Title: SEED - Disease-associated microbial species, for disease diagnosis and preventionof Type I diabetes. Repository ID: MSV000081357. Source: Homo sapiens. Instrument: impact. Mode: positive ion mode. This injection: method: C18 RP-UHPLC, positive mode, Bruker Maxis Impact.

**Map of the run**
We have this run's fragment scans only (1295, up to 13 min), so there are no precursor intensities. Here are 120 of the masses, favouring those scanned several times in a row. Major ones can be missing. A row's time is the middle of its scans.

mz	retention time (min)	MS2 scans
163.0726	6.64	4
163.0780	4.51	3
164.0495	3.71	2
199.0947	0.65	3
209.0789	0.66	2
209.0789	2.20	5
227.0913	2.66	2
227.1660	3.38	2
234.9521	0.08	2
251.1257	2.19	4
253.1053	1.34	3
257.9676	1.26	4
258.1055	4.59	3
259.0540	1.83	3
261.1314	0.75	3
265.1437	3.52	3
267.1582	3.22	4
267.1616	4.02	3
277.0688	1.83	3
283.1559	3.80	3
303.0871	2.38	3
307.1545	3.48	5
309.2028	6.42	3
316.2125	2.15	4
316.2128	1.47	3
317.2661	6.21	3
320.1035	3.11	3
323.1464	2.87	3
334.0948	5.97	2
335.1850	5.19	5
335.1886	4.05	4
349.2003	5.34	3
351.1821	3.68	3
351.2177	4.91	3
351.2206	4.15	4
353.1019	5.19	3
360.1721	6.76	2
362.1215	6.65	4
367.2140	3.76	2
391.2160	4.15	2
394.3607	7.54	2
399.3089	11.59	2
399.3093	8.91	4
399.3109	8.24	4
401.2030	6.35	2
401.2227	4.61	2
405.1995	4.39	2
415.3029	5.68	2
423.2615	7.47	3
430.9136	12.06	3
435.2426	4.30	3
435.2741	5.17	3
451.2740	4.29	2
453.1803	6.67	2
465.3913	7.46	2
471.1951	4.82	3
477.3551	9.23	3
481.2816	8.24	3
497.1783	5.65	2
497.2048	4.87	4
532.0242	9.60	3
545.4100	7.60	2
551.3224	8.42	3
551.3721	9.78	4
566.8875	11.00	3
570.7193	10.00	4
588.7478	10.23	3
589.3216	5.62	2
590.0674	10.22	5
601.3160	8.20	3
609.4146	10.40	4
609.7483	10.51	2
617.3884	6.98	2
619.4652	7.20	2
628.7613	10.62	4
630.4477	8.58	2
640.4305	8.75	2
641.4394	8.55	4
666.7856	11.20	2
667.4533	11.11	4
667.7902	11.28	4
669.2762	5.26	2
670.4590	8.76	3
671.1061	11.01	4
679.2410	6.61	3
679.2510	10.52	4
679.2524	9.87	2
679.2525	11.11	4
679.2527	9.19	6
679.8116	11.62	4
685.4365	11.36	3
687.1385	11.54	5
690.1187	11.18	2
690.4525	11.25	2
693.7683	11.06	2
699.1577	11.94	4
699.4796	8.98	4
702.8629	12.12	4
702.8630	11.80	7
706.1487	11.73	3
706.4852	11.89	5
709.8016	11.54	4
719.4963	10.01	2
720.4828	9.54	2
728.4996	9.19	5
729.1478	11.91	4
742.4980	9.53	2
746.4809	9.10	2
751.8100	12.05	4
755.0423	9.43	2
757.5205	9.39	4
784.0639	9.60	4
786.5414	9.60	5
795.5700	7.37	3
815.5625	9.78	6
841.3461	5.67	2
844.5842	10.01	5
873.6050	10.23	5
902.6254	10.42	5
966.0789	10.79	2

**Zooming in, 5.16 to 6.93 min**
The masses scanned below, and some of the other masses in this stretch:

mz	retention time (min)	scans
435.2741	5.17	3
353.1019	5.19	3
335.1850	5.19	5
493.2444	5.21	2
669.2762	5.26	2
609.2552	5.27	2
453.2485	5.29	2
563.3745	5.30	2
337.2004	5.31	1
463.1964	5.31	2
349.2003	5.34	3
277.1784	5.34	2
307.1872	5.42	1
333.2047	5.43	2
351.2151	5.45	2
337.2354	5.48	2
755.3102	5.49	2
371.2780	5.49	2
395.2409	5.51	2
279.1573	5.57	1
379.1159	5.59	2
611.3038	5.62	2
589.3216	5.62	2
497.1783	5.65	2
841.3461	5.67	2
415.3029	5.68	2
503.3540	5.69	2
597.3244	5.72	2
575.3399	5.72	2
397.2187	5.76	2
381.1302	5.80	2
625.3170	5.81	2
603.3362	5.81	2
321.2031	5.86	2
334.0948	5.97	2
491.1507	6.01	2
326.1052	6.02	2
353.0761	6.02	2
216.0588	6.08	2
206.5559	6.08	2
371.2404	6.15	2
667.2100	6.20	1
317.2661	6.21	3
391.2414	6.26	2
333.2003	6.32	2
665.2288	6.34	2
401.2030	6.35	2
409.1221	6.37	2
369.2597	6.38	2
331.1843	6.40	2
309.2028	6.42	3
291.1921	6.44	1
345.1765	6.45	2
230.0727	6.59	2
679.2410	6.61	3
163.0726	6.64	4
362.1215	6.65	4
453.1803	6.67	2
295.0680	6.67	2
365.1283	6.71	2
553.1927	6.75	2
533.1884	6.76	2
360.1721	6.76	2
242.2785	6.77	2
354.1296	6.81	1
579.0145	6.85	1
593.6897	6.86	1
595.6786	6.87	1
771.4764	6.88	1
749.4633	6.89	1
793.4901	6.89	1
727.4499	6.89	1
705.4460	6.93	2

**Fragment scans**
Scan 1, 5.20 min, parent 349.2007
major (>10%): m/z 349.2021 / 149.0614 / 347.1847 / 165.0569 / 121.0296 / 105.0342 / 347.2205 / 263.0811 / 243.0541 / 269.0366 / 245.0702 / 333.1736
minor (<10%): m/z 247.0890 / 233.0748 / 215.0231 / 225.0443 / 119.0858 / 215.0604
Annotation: Tentative composition C20H29O5+.

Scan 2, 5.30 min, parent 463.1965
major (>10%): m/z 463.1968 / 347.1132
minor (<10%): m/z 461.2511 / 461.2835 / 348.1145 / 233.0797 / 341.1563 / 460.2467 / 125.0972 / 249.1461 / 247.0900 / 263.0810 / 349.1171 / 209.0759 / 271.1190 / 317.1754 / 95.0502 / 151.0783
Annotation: Tentative composition C22H32NaO9+.
Fragment ions: 125.0972: C8H13O+ | 347.1132: C16H20NaO7+ | 463.1968: C22H32NaO9+ precursor

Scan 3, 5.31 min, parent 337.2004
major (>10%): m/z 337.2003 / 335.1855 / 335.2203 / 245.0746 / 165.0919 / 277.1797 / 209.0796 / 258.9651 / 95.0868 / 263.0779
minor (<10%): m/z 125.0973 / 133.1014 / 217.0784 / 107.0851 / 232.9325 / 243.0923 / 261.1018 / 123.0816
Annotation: Mass differences fit C2H4O2 to 277.1797. By mass alone: 95.0868 C7H11+.

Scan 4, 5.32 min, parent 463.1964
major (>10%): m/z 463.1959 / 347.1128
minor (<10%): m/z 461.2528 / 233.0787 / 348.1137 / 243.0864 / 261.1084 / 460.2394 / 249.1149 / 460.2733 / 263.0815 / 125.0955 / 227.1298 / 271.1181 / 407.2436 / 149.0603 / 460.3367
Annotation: Ion C22H32NaO9+, likely [M+Na]+ of C22H32O9; structure open.
Fragment ions: 249.1149: C14H17O4+ | 261.1084: C13H18NaO4+ | 347.1128: C16H20NaO7+ | 463.1959: C22H32NaO9+ precursor

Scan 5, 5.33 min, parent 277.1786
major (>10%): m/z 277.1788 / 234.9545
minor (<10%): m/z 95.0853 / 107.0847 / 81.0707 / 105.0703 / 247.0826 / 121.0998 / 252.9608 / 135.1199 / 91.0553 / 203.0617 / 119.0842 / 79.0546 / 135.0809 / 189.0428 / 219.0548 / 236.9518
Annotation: Composition C17H25O3+; not identified further. A better scan would help confirm this.

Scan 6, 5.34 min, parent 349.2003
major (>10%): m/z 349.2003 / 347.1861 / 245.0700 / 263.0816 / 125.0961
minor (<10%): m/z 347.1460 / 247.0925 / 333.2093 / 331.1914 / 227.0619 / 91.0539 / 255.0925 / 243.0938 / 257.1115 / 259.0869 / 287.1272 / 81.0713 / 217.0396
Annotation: Mass differences fit H2O to 331.1914. By mass alone: 81.0713 C6H9+.

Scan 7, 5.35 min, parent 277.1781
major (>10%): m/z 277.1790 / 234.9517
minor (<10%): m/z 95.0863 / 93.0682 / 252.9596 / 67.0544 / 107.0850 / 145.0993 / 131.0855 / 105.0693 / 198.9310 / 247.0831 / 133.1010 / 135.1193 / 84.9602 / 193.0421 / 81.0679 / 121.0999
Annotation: Composition C17H25O3+; not identified further. A better scan would help confirm this.

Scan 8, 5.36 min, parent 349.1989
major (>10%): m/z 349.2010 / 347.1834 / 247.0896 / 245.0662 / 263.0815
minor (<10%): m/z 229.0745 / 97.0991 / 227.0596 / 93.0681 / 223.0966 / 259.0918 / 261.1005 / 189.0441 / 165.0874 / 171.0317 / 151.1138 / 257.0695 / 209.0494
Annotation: By mass alone: 151.1138 C10H15O+.

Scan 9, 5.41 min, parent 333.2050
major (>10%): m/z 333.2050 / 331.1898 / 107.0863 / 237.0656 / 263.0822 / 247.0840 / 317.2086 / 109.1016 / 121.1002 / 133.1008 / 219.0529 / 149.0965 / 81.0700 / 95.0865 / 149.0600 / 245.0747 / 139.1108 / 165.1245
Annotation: Tentative composition C20H29O4+. A better scan would help confirm this.

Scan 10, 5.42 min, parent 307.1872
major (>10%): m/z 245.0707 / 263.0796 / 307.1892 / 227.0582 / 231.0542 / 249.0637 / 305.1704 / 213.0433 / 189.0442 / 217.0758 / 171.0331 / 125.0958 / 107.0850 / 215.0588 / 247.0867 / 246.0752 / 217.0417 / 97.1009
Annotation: By mass alone: 97.1009 C7H13+.

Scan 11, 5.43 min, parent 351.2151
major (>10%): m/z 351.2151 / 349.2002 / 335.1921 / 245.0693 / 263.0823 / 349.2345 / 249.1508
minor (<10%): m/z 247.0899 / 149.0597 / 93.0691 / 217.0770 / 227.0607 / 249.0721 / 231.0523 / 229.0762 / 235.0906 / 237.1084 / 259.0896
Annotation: Composition C20H31O5+; not identified further. A better scan would help confirm this.

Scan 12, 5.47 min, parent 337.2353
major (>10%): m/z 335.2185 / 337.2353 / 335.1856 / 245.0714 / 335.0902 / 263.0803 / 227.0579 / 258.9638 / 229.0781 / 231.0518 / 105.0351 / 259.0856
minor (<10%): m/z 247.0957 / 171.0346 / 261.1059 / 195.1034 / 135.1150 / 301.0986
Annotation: Not annotated.

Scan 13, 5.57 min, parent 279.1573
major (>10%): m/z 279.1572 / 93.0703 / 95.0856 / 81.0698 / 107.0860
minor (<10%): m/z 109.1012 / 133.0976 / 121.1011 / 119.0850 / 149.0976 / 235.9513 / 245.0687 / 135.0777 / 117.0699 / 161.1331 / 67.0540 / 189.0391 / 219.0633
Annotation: Tentative composition C16H23O4+. The call may need more than this one scan.
Fragment ions: 67.0540: C5H7+ | 81.0698: C6H9+ | 93.0703: C7H9+ | 95.0856: C7H11+ | 107.0860: C8H11+ | 109.1012: C8H13+ | 117.0699: C9H9+ | 119.0850: C9H11+ | 121.1011: C9H13+ | 149.0976: C10H13O+ | 161.1331: C12H17+ | 279.1572: C16H23O4+ precursor

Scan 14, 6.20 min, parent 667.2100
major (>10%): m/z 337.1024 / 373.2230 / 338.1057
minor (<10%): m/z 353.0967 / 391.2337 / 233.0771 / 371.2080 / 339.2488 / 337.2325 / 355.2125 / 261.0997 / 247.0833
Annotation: Ranked ion formulas (unconfirmed): C31H41O12P2+, score 0.19.

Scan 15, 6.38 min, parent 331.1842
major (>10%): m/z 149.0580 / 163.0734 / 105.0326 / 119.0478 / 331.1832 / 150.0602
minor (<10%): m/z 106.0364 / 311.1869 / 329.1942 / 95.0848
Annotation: [M+Na]+ of C18H28O4; best candidate, uncertain: 2-(2-heptoxyethoxy)ethyl benzoate, CCCCCCCOCCOCCOC(=O)c1ccccc1. A better scan would help confirm this.
Fragment ions: 163.0734: C8H12NaO2+
Structure candidates for C18H28O4 [M+Na]+, most likely first: 53% 2-(2-heptoxyethoxy)ethyl benzoate, CCCCCCCOCCOCCOC(=O)c1ccccc1 | 47% other

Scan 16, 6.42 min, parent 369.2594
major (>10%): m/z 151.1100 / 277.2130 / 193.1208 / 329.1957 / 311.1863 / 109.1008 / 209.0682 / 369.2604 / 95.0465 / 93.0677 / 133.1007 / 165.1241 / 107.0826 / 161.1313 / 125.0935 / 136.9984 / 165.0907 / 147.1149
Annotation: Tentative composition C21H37O5+. A better scan would help confirm this. Some main peaks are unassigned, so the spectrum may be mixed.

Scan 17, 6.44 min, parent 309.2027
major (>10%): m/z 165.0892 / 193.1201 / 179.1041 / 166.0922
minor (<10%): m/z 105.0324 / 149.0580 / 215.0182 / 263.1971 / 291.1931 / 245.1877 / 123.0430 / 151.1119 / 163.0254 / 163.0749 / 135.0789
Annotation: Elutes with scan 15, and together they fit one molecule, C18H28O4, as [M+Na]+ there and [M+H]+ here. That would make the ion C18H29O4+.

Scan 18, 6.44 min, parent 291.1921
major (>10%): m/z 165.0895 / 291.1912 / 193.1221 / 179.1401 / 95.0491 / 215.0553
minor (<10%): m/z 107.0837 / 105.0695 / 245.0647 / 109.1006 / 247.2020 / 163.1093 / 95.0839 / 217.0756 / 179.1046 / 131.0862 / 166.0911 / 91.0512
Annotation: Composition C18H27O3+; not identified further. A better scan would help confirm this.
Fragment ions: 95.0491: C6H7O+ | 95.0839: C7H11+ | 105.0695: C8H9+ | 109.1006: C8H13+ | 131.0862: C10H11+ | 165.0895: C10H13O2+ | 193.1221: C12H17O2+ (loss of C6H10O)

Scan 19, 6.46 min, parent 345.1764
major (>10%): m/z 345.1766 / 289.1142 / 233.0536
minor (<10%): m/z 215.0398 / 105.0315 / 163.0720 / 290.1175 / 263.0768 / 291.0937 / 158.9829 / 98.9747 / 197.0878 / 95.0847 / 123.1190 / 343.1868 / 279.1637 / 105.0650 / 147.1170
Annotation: Tentative composition C15H31NaO5P+. A better scan would help confirm this.

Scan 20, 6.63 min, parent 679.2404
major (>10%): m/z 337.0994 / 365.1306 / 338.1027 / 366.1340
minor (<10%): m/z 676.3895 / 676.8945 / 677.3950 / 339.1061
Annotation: Ranked ion formulas (unconfirmed): C36H39O13+, score 0.20; C29H43O18+, score 0.10.

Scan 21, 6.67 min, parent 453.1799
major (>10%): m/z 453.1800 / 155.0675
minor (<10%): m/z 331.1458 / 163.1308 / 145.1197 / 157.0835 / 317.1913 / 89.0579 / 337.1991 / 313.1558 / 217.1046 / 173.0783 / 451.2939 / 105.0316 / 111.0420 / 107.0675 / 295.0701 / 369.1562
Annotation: By mass alone: 89.0579 C4H9O2+. Often a marker: 89.0579 (polyethylene glycol unit); isomers are possible. Ranked ion formulas (unconfirmed): C23H25N4O6+, score 0.10.

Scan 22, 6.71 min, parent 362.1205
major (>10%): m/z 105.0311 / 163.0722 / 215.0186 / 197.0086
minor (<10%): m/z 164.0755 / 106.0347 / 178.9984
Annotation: Ranked ion formulas (unconfirmed): C14H24N3O4S2+, score 0.09.

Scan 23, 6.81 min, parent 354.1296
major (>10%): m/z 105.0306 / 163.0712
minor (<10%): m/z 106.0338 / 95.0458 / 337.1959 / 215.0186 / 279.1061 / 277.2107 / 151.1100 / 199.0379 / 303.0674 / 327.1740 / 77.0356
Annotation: Tentative composition C18H21NNaO5+. Another ion of the same compound would help confirm this.
Fragment ions: 95.0458: C4H8NaO+ | 105.0306: C5H6NaO+ | 163.0712: C8H12NaO2+

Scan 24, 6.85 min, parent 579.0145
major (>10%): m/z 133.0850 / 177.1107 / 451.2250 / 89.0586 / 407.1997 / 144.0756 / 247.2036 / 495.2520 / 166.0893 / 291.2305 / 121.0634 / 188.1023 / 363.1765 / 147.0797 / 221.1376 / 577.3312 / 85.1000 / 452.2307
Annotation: By mass alone: 89.0586 C4H9O2+, 85.1000 C6H13+. Often a marker: 89.0586 (polyethylene glycol unit); isomers are possible.

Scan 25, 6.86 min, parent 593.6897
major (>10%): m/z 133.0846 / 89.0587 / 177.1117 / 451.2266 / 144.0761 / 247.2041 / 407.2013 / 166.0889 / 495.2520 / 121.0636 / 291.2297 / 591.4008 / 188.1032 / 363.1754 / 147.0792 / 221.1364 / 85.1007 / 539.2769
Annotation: By mass alone: 89.0587 C4H9O2+, 85.1007 C6H13+. Often a marker: 89.0587 (polyethylene glycol unit); isomers are possible.

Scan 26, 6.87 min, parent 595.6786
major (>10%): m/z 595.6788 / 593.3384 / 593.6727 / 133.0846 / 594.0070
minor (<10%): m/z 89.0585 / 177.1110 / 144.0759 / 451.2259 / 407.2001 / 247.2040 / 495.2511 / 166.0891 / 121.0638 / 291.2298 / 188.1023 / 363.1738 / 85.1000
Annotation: By mass alone: 89.0585 C4H9O2+, 85.1000 C6H13+. Often a marker: 89.0585 (polyethylene glycol unit); isomers are possible.

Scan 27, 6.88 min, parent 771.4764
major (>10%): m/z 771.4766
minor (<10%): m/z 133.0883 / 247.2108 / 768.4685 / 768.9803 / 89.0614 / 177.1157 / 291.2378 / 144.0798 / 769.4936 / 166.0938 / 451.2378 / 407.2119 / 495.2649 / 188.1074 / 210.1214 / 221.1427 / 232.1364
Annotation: By mass alone: 89.0614 C4H9O2+. Often a marker: 89.0614 (polyethylene glycol unit); isomers are possible.

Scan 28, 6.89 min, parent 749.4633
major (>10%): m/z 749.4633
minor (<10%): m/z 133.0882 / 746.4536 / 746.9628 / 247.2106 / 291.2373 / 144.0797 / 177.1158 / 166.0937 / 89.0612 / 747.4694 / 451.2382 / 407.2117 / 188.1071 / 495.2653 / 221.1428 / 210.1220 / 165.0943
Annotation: By mass alone: 89.0612 C4H9O2+. Often a marker: 89.0612 (polyethylene glycol unit); isomers are possible.

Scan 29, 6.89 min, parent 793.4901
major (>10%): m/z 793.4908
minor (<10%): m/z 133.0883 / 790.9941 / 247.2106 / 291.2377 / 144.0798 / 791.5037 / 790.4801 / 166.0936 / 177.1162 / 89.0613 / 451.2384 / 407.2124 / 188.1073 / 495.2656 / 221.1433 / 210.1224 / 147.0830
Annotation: By mass alone: 89.0613 C4H9O2+. Often a marker: 89.0613 (polyethylene glycol unit); isomers are possible.

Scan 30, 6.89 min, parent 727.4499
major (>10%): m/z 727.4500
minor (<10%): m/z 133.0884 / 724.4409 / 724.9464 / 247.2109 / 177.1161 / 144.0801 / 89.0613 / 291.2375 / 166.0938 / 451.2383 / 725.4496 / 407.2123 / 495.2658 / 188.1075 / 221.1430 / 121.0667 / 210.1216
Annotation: By mass alone: 89.0613 C4H9O2+. Often a marker: 89.0613 (polyethylene glycol unit); isomers are possible.

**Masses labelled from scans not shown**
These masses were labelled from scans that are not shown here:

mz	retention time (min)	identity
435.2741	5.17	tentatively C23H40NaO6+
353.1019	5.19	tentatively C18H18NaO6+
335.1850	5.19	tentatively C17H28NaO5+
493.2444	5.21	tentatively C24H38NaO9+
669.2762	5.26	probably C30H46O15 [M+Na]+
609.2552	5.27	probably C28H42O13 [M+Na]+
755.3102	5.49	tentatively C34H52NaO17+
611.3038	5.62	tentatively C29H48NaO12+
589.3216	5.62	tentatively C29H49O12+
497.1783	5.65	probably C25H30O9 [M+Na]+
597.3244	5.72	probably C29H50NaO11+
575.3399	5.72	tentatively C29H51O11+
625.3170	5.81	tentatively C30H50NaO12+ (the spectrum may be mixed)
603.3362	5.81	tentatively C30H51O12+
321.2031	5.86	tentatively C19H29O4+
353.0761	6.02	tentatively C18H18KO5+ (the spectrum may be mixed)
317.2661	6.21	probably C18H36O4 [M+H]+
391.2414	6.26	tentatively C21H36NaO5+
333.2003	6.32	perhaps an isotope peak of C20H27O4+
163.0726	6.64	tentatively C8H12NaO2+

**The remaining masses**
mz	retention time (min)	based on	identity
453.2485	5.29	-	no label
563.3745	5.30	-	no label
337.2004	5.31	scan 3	no label
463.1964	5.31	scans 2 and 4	probably C22H32O9 [M+Na]+
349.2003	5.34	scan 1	tentatively C20H29O5+
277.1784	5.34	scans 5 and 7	probably C17H25O3+
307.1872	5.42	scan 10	no label
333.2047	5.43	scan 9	tentatively C20H29O4+
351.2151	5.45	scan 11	probably C20H31O5+
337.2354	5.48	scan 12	no label
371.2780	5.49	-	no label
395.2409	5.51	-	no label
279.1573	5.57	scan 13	tentatively C16H23O4+
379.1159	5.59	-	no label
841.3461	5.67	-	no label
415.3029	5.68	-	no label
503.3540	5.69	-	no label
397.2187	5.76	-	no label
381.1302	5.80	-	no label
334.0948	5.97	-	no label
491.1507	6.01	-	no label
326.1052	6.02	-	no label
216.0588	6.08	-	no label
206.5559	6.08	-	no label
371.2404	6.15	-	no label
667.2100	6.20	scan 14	no label
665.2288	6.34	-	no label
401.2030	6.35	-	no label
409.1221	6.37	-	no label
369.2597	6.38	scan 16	tentatively C21H37O5+ (the spectrum may be mixed)
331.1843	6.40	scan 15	tentatively 2-(2-heptoxyethoxy)ethyl benzoate, C18H28O4 [M+Na]+, usually a lab contaminant
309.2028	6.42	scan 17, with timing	probably [M+H]+ of the molecule that gives 331.1843 (tentatively 2-(2-heptoxyethoxy)ethyl benzoate), usually a lab contaminant
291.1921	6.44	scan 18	probably C18H27O3+
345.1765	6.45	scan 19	tentatively C15H31NaO5P+
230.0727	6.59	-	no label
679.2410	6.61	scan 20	no label
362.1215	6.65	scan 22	no label
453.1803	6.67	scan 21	no label
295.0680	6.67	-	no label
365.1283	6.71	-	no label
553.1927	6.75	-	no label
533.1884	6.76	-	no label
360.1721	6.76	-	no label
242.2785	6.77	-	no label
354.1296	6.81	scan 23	tentatively C18H21NNaO5+
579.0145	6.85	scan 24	no label
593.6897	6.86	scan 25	no label
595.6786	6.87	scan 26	no label
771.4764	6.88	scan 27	no label
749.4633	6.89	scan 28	no label
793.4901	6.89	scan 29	no label
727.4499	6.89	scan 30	no label
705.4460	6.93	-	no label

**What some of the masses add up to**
- At 6.40 min, 2 masses probably come from one molecule, tentatively 2-(2-heptoxyethoxy)ethyl benzoate (C18H28O4), usually a lab contaminant: 331.1843 [M+Na]+ and 309.2028 [M+H]+.